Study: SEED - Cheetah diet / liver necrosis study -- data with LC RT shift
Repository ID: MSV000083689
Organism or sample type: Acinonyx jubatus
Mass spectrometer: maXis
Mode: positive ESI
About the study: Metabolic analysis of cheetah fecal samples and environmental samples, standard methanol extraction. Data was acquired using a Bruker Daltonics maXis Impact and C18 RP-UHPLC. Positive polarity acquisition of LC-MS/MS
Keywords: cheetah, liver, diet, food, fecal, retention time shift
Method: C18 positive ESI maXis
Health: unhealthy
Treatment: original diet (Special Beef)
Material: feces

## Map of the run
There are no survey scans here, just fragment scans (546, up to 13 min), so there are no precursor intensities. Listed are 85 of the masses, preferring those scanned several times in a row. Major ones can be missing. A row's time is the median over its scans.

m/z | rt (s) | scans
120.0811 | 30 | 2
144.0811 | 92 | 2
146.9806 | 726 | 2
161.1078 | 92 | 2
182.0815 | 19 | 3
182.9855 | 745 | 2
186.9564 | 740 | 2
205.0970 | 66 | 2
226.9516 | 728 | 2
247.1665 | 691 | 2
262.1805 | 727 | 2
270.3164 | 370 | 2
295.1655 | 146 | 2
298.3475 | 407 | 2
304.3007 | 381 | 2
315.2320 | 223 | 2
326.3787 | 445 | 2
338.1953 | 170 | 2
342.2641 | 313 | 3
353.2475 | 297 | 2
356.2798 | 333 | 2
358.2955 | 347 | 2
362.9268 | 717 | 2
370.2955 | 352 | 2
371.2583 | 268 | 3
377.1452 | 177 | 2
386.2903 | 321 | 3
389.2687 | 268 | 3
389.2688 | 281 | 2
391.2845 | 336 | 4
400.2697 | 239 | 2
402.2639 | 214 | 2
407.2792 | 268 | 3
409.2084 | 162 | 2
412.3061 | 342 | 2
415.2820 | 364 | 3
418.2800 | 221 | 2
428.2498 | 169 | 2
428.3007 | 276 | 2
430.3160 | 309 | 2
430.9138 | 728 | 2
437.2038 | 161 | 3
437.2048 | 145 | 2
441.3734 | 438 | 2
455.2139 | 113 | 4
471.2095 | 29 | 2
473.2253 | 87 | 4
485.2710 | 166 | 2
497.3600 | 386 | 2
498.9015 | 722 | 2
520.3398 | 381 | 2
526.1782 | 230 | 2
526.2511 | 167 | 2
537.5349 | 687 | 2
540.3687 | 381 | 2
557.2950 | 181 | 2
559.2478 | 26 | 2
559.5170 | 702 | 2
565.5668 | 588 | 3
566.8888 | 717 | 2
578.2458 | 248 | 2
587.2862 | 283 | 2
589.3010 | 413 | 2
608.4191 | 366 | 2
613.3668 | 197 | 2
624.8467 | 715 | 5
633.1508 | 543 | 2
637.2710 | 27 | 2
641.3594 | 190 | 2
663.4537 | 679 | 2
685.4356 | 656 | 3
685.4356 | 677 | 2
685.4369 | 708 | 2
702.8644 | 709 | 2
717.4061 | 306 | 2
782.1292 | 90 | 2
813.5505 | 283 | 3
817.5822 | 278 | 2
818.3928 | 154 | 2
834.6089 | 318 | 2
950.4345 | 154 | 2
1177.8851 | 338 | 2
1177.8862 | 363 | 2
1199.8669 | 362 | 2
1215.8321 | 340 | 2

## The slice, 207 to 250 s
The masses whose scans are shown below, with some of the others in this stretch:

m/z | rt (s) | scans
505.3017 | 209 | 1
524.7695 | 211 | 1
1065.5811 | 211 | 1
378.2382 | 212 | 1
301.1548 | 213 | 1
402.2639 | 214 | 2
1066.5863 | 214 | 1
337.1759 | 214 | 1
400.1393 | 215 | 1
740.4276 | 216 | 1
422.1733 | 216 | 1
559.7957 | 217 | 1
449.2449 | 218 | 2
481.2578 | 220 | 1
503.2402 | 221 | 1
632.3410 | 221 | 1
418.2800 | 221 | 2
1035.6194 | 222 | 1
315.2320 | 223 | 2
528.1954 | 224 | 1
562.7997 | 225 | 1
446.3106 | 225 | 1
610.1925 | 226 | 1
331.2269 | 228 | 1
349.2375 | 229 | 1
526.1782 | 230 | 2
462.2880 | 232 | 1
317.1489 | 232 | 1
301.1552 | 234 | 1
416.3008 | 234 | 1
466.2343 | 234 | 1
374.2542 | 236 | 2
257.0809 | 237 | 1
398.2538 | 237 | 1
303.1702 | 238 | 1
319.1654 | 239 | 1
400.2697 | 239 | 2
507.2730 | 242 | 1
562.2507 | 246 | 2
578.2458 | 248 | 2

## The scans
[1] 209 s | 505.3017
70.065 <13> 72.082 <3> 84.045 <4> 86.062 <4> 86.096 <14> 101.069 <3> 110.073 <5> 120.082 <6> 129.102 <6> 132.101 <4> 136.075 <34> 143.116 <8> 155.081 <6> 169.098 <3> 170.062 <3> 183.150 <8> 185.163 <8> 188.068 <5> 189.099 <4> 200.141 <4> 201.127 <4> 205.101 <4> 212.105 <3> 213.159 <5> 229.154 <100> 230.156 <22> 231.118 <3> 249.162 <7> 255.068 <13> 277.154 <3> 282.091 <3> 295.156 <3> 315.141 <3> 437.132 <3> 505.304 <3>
[M+H]+ of C26H40N4O6; a weak lead is CCC(C)C(NC(=O)C1CCCN1C(=O)C(NC(=O)C(N)Cc1ccc(O)cc1)C(C)CC)C(=O)O or something close to it.
Fragment ions: 505.304 = C26H41N4O6+ (precursor); 229.154 = C11H21N2O3+; 183.150 = C10H19N2O+; 155.081 = C7H11N2O2+; 136.075 = C8H10NO+; 129.102 = C6H13N2O+; 86.096 = C5H12N+; 70.065 = C4H8N+

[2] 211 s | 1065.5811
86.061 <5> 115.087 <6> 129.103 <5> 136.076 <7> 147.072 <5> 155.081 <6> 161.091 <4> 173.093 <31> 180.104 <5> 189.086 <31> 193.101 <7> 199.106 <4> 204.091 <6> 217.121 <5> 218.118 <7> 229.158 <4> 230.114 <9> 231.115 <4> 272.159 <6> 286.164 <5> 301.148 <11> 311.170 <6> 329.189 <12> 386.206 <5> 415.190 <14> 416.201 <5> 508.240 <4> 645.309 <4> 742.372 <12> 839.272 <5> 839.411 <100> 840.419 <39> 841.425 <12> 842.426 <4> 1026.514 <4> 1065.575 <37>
Small ions: 173.093 C7H13N2O3+, 136.076 C8H10NO+, 129.103 C6H13N2O+, 115.087 C5H11N2O+.

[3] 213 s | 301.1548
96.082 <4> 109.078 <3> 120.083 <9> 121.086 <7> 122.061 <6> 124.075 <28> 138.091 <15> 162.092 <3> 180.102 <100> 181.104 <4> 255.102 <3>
The ion is C17H21N2O3+.
Fragment ions: 180.102 = C10H14NO2+; 138.091 = C8H12NO+; 124.075 = C7H10NO+; 122.061 = C7H8NO+; 121.086 = C5H13O3+

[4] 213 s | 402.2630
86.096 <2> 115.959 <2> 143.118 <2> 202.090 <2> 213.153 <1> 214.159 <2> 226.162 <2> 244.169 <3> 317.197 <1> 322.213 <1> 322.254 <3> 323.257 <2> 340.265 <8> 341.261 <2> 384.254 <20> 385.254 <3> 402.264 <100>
C24H36NO4+; most likely C24H35NO4 as [M+H]+. No structure assigned.
Fragment ions: 402.264 = C24H36NO4+ (precursor); 384.254 = C24H34NO3+; 340.265 = C23H34NO+; 322.254 = C23H32N+; 244.169 = C16H22NO+; 214.159 = C15H20N+; 86.096 = C5H12N+

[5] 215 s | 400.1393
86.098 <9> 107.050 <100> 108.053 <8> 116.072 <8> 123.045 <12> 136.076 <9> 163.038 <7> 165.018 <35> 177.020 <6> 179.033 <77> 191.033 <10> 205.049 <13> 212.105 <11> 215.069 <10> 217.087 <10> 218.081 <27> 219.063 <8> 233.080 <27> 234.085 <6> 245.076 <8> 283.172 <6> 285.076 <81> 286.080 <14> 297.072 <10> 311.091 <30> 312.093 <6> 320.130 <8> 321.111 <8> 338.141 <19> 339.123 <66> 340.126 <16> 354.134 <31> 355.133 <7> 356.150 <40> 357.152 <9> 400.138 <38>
C21H22NO7+; most likely C21H21NO7 as [M+H]+. No structure assigned.
Fragment ions: 400.138 = C21H22NO7+ (precursor); 356.150 = C20H22NO5+; 354.134 = C20H20NO5+; 339.123 = C20H19O5+; 311.091 = C18H15O5+; 285.076 = C16H13O5+; 218.081 = C12H12NO3+; 217.087 = C13H13O3+; 212.105 = C11H16O4+•; 205.049 = C11H9O4+; 191.033 = C10H7O4+; 179.033 = C9H7O4+; 165.018 = C8H5O4+; 136.076 = C8H10NO+; 123.045 = C7H7O2+; 107.050 = C7H7O+

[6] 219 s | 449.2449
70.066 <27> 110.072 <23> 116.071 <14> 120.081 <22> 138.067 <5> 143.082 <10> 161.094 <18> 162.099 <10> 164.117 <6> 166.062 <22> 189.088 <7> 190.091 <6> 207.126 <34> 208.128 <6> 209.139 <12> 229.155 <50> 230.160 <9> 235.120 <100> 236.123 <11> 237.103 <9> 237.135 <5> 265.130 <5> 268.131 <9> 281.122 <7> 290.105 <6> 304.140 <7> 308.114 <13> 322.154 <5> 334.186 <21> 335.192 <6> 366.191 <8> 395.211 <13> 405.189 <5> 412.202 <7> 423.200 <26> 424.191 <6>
Likely magnesium adduct ion: MgC17H37N4O8+.

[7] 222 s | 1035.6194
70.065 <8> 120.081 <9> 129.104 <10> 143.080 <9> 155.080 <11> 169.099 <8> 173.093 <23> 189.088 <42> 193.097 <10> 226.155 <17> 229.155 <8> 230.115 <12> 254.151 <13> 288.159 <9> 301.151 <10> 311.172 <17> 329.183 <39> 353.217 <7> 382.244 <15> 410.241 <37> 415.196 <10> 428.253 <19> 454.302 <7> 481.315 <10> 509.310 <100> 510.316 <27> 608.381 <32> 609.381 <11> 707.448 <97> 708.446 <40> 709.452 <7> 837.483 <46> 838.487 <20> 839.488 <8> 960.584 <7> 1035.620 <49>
Tentative composition C48H83N12O13+.
Fragment ions: 1035.620 = C48H83N12O13+ (precursor); 428.253 = C20H30N9O2+; 382.244 = C17H36NO8+; 329.183 = C14H25N4O5+; 311.172 = C14H23N4O4+; 254.151 = C12H20N3O3+; 230.115 = C10H12N7+; 229.155 = C11H21N2O3+; 226.155 = C11H20N3O2+; 193.097 = C10H13N2O2+; 173.093 = C7H13N2O3+; 120.081 = C8H10N+; 70.065 = C4H8N+

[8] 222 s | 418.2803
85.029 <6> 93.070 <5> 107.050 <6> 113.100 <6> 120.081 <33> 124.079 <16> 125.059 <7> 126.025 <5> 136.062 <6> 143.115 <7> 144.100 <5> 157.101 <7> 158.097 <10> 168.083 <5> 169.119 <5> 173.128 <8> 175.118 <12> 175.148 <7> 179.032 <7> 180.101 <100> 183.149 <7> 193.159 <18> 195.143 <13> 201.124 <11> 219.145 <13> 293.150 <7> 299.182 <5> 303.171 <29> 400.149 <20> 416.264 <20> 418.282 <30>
Tentative composition C21H40NO7+. A better scan would help confirm this.

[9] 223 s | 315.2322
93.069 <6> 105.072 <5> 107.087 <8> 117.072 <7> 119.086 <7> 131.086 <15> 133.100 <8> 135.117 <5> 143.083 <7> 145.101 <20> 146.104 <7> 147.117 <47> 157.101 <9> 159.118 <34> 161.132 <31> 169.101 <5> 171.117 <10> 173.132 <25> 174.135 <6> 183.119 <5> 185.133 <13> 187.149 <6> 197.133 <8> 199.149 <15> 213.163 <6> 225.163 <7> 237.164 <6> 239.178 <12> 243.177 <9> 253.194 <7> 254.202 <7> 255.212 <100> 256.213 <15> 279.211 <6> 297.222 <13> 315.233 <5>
The ion is C21H31O2+. Likely class: Steroids and steroid derivatives.
Fragment ions: 315.233 = C21H31O2+ (precursor); 297.222 = C21H29O+; 279.211 = C21H27+; 255.212 = C19H27+; 237.164 = C18H21+; 199.149 = C15H19+; 197.133 = C15H17+; 187.149 = C14H19+; 185.133 = C14H17+; 173.132 = C13H17+; 171.117 = C13H15+; 169.101 = C13H13+; 161.132 = C12H17+; 157.101 = C12H13+; 147.117 = C11H15+; 145.101 = C11H13+; 135.117 = C10H15+; 131.086 = C10H11+; 119.086 = C9H11+; 107.087 = C8H11+; 93.069 = C7H9+

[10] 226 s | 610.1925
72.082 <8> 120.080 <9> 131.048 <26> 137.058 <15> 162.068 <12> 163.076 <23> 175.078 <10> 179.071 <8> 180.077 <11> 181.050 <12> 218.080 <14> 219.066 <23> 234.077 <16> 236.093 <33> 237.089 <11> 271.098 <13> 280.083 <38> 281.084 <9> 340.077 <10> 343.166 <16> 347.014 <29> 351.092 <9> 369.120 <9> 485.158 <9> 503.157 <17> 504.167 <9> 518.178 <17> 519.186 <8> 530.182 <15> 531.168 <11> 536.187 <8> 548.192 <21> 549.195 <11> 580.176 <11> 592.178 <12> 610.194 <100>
No annotation.

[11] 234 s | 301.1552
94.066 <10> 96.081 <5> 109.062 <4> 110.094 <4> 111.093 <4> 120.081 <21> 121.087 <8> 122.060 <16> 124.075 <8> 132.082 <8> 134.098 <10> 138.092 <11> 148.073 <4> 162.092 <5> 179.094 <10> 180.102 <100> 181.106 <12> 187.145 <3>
The ion is C17H21N2O3+.
Fragment ions: 180.102 = C10H14NO2+; 162.092 = C10H12NO+; 138.092 = C8H12NO+; 132.082 = C9H10N+; 122.060 = C7H8NO+; 120.081 = C8H10N+; 96.081 = C6H10N+; 94.066 = C6H8N+

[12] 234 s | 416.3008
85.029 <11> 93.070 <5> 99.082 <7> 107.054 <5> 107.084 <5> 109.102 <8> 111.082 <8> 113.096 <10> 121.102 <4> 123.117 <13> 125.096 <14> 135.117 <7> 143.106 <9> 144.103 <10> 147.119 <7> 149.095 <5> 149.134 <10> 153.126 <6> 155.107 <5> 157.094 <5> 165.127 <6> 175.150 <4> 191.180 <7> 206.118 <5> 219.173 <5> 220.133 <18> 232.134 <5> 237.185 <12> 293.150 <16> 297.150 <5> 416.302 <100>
Fragments are those of a acylcarnitine. Mass fits CAR 15:1;O2, C22H41NO6, as [M+H]+.
Fragment ions: 416.302 = C22H42NO6+ (precursor); 237.185 = C15H25O2+; 220.133 = C13H18NO2+; 206.118 = C12H16NO2+; 191.180 = C14H23+; 165.127 = C11H17O+; 155.107 = C9H15O2+; 144.103 = C7H14NO2+; 135.117 = C10H15+; 125.096 = C8H13O+; 123.117 = C9H15+; 121.102 = C9H13+; 113.096 = C7H13O+; 109.102 = C8H13+; 93.070 = C7H9+; 85.029 = C4H5O2+

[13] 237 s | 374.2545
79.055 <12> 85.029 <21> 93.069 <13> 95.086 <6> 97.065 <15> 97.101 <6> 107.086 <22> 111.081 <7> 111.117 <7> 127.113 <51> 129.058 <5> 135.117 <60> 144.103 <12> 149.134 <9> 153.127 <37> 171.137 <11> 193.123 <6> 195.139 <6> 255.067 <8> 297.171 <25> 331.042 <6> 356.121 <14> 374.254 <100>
C19H36NO6+; most likely C19H35NO6 as [M+H]+. No structure assigned.
Possible structures for C19H35NO6 [M+H]+ (probability): CCCCCC(O)C1CCC(CC(=O)OC(CC(=O)[O-])C[N+](C)(C)C)O1 (in silico), p=12%; not listed, p=88%
Fragment ions: 374.254 = C19H36NO6+ (precursor); 297.171 = C16H25O5+; 195.139 = C12H19O2+; 193.123 = C12H17O2+; 153.127 = C10H17O+; 144.103 = C7H14NO2+; 135.117 = C10H15+; 111.117 = C8H15+; 111.081 = C7H11O+; 107.086 = C8H11+; 97.101 = C7H13+; 97.065 = C6H9O+; 95.086 = C7H11+; 93.069 = C7H9+; 85.029 = C4H5O2+; 79.055 = C6H7+

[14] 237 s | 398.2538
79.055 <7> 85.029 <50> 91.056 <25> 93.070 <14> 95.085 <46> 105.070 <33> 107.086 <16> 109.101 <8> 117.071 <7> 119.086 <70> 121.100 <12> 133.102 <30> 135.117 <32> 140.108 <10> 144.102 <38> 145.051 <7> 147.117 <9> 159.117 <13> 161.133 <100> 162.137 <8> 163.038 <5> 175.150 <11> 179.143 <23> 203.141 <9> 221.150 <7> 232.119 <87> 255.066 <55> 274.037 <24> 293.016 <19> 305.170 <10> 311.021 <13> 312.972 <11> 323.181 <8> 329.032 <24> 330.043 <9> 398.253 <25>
acylcarnitine; CAR 14:3;O2; C21H35NO6; [M+H]+.
Fragment ions: 398.253 = C21H36NO6+ (precursor); 232.119 = C10H18NO5+; 179.143 = C12H19O+; 161.133 = C12H17+; 159.117 = C12H15+; 147.117 = C11H15+; 144.102 = C7H14NO2+; 140.108 = C8H14NO+; 135.117 = C10H15+; 133.102 = C10H13+; 119.086 = C9H11+; 117.071 = C9H9+; 109.101 = C8H13+; 107.086 = C8H11+; 105.070 = C8H9+; 95.085 = C7H11+; 93.070 = C7H9+; 85.029 = C4H5O2+; 79.055 = C6H7+

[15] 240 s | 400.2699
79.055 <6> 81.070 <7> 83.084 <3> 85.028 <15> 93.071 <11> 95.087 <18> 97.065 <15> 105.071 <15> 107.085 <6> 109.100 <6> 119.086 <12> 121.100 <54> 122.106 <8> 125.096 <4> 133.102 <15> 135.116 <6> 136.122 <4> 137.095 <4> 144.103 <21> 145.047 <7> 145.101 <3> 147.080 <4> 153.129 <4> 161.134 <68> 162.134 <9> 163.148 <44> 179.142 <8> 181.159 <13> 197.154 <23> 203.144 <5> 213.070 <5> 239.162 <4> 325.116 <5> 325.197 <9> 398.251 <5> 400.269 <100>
A weak lead: CAR 14:2;O2, C21H37NO6, [M+H]+. A better scan would help confirm this.
Fragment ions: 400.269 = C21H38NO6+ (precursor); 203.144 = C14H19O+; 197.154 = C12H21O2+; 181.159 = C12H21O+; 179.142 = C12H19O+; 163.148 = C12H19+; 161.134 = C12H17+; 147.080 = C10H11O+; 145.101 = C11H13+; 144.103 = C7H14NO2+; 133.102 = C10H13+; 125.096 = C8H13O+; 119.086 = C9H11+; 107.085 = C8H11+; 105.071 = C8H9+; 97.065 = C6H9O+; 85.028 = C4H5O2+; 81.070 = C6H9+; 79.055 = C6H7+

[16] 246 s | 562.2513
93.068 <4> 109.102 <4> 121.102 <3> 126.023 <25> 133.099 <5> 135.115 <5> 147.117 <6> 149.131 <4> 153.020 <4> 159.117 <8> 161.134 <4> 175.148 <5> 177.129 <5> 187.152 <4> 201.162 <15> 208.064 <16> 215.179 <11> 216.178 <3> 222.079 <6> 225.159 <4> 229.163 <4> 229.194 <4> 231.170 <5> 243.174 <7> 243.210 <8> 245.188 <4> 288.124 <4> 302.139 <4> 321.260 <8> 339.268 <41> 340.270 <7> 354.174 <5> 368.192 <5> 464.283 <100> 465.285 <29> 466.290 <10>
The ion is C26H44NO8S2+.
Fragment ions: 464.283 = C26H42NO4S+; 368.192 = C16H34NO4S2+; 354.174 = C18H28NO4S+; 339.268 = C24H35O+; 302.139 = C17H20NO4+; 243.210 = C18H27+; 243.174 = C17H23O+; 229.163 = C13H25OS+; 222.079 = C8H16NO4S+; 215.179 = C16H23+; 208.064 = C7H14NO4S+; 175.148 = C13H19+; 159.117 = C12H15+; 147.117 = C11H15+; 126.023 = C2H8NO3S+

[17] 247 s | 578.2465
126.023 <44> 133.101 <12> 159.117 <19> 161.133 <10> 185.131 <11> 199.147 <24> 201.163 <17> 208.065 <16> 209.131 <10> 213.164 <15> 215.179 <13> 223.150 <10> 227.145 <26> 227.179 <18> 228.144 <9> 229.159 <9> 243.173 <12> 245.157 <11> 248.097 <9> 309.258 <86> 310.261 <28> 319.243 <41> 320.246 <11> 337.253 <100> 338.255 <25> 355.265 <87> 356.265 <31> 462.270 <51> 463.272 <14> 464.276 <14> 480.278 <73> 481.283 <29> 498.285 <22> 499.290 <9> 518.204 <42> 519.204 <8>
C26H44NO9S2+; most likely C26H43NO9S2 as [M+H]+. No structure assigned.
Possible structures for C26H43NO9S2 [M+H]+ (probability): CC(CCC(=O)NCCS(=O)(=O)O)C1CCC2C3CCC4CC(OS(=O)(=O)O)CCC4(C)C3CC(=O)C12C (in silico), p=15%; not listed, p=85%
Fragment ions: 480.278 = C26H42NO5S+; 355.265 = C24H35O2+; 337.253 = C24H33O+; 319.243 = C24H31+; 309.258 = C23H33+; 248.097 = C10H18NO4S+; 245.157 = C13H25O2S+; 229.159 = C16H21O+; 227.179 = C17H23+; 213.164 = C16H21+; 208.065 = C7H14NO4S+; 161.133 = C12H17+; 159.117 = C12H15+; 133.101 = C10H13+; 126.023 = C2H8NO3S+

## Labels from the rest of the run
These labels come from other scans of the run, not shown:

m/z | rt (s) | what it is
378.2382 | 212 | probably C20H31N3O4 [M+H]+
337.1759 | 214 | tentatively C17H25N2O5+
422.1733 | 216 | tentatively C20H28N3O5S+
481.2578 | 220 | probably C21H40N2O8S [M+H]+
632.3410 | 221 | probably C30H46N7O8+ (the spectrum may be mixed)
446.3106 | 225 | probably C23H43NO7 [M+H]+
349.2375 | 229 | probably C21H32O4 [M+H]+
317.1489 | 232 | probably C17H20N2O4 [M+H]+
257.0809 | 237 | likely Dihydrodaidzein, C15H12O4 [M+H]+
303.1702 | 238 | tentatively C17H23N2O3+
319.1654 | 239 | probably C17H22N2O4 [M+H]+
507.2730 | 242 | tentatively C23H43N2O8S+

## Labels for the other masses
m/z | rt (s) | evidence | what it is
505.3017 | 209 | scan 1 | tentatively CCC(C)C(NC(=O)C1CCCN1C(=O)C(NC(=O)C(N)Cc1ccc(O)cc1)C(C)CC)C(=O)O or an isomer, C26H40N4O6 [M+H]+
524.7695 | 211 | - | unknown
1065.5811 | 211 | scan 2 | unknown
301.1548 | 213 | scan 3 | C17H21N2O3+
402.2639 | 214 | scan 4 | probably C24H35NO4 [M+H]+
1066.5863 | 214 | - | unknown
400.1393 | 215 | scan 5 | probably C21H21NO7 [M+H]+
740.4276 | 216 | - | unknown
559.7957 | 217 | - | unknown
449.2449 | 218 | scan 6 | probably a magnesium adduct ion
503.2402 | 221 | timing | probably [M+Na]+ of the molecule that gives 481.2578 (C21H40N2O8S)
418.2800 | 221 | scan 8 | tentatively C21H40NO7+
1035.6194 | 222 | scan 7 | tentatively C48H83N12O13+
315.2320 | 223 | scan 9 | C21H31O2+
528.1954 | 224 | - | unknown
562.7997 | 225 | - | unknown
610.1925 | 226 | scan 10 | unknown
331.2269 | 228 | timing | probably [M+H-H2O]+ of the molecule that gives 349.2375 (C21H32O4)
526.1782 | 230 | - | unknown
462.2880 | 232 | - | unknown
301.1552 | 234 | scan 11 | C17H21N2O3+
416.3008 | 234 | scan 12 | CAR 15:1;O2, C22H41NO6 [M+H]+
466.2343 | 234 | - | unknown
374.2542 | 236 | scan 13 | probably C19H35NO6 [M+H]+
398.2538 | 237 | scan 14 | CAR 14:3;O2, C21H35NO6 [M+H]+
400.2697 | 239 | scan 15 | tentatively CAR 14:2;O2, C21H37NO6 [M+H]+
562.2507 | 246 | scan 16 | C26H44NO8S2+
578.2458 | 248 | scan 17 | probably C26H43NO9S2 [M+H]+

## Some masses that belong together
- At 220 s, 2 masses probably come from one molecule, C21H40N2O8S: 481.2578 [M+H]+ and 503.2402 [M+Na]+.
- At 229 s, 2 masses probably come from one molecule, C21H32O4: 349.2375 [M+H]+ and 331.2269 [M+H-H2O]+.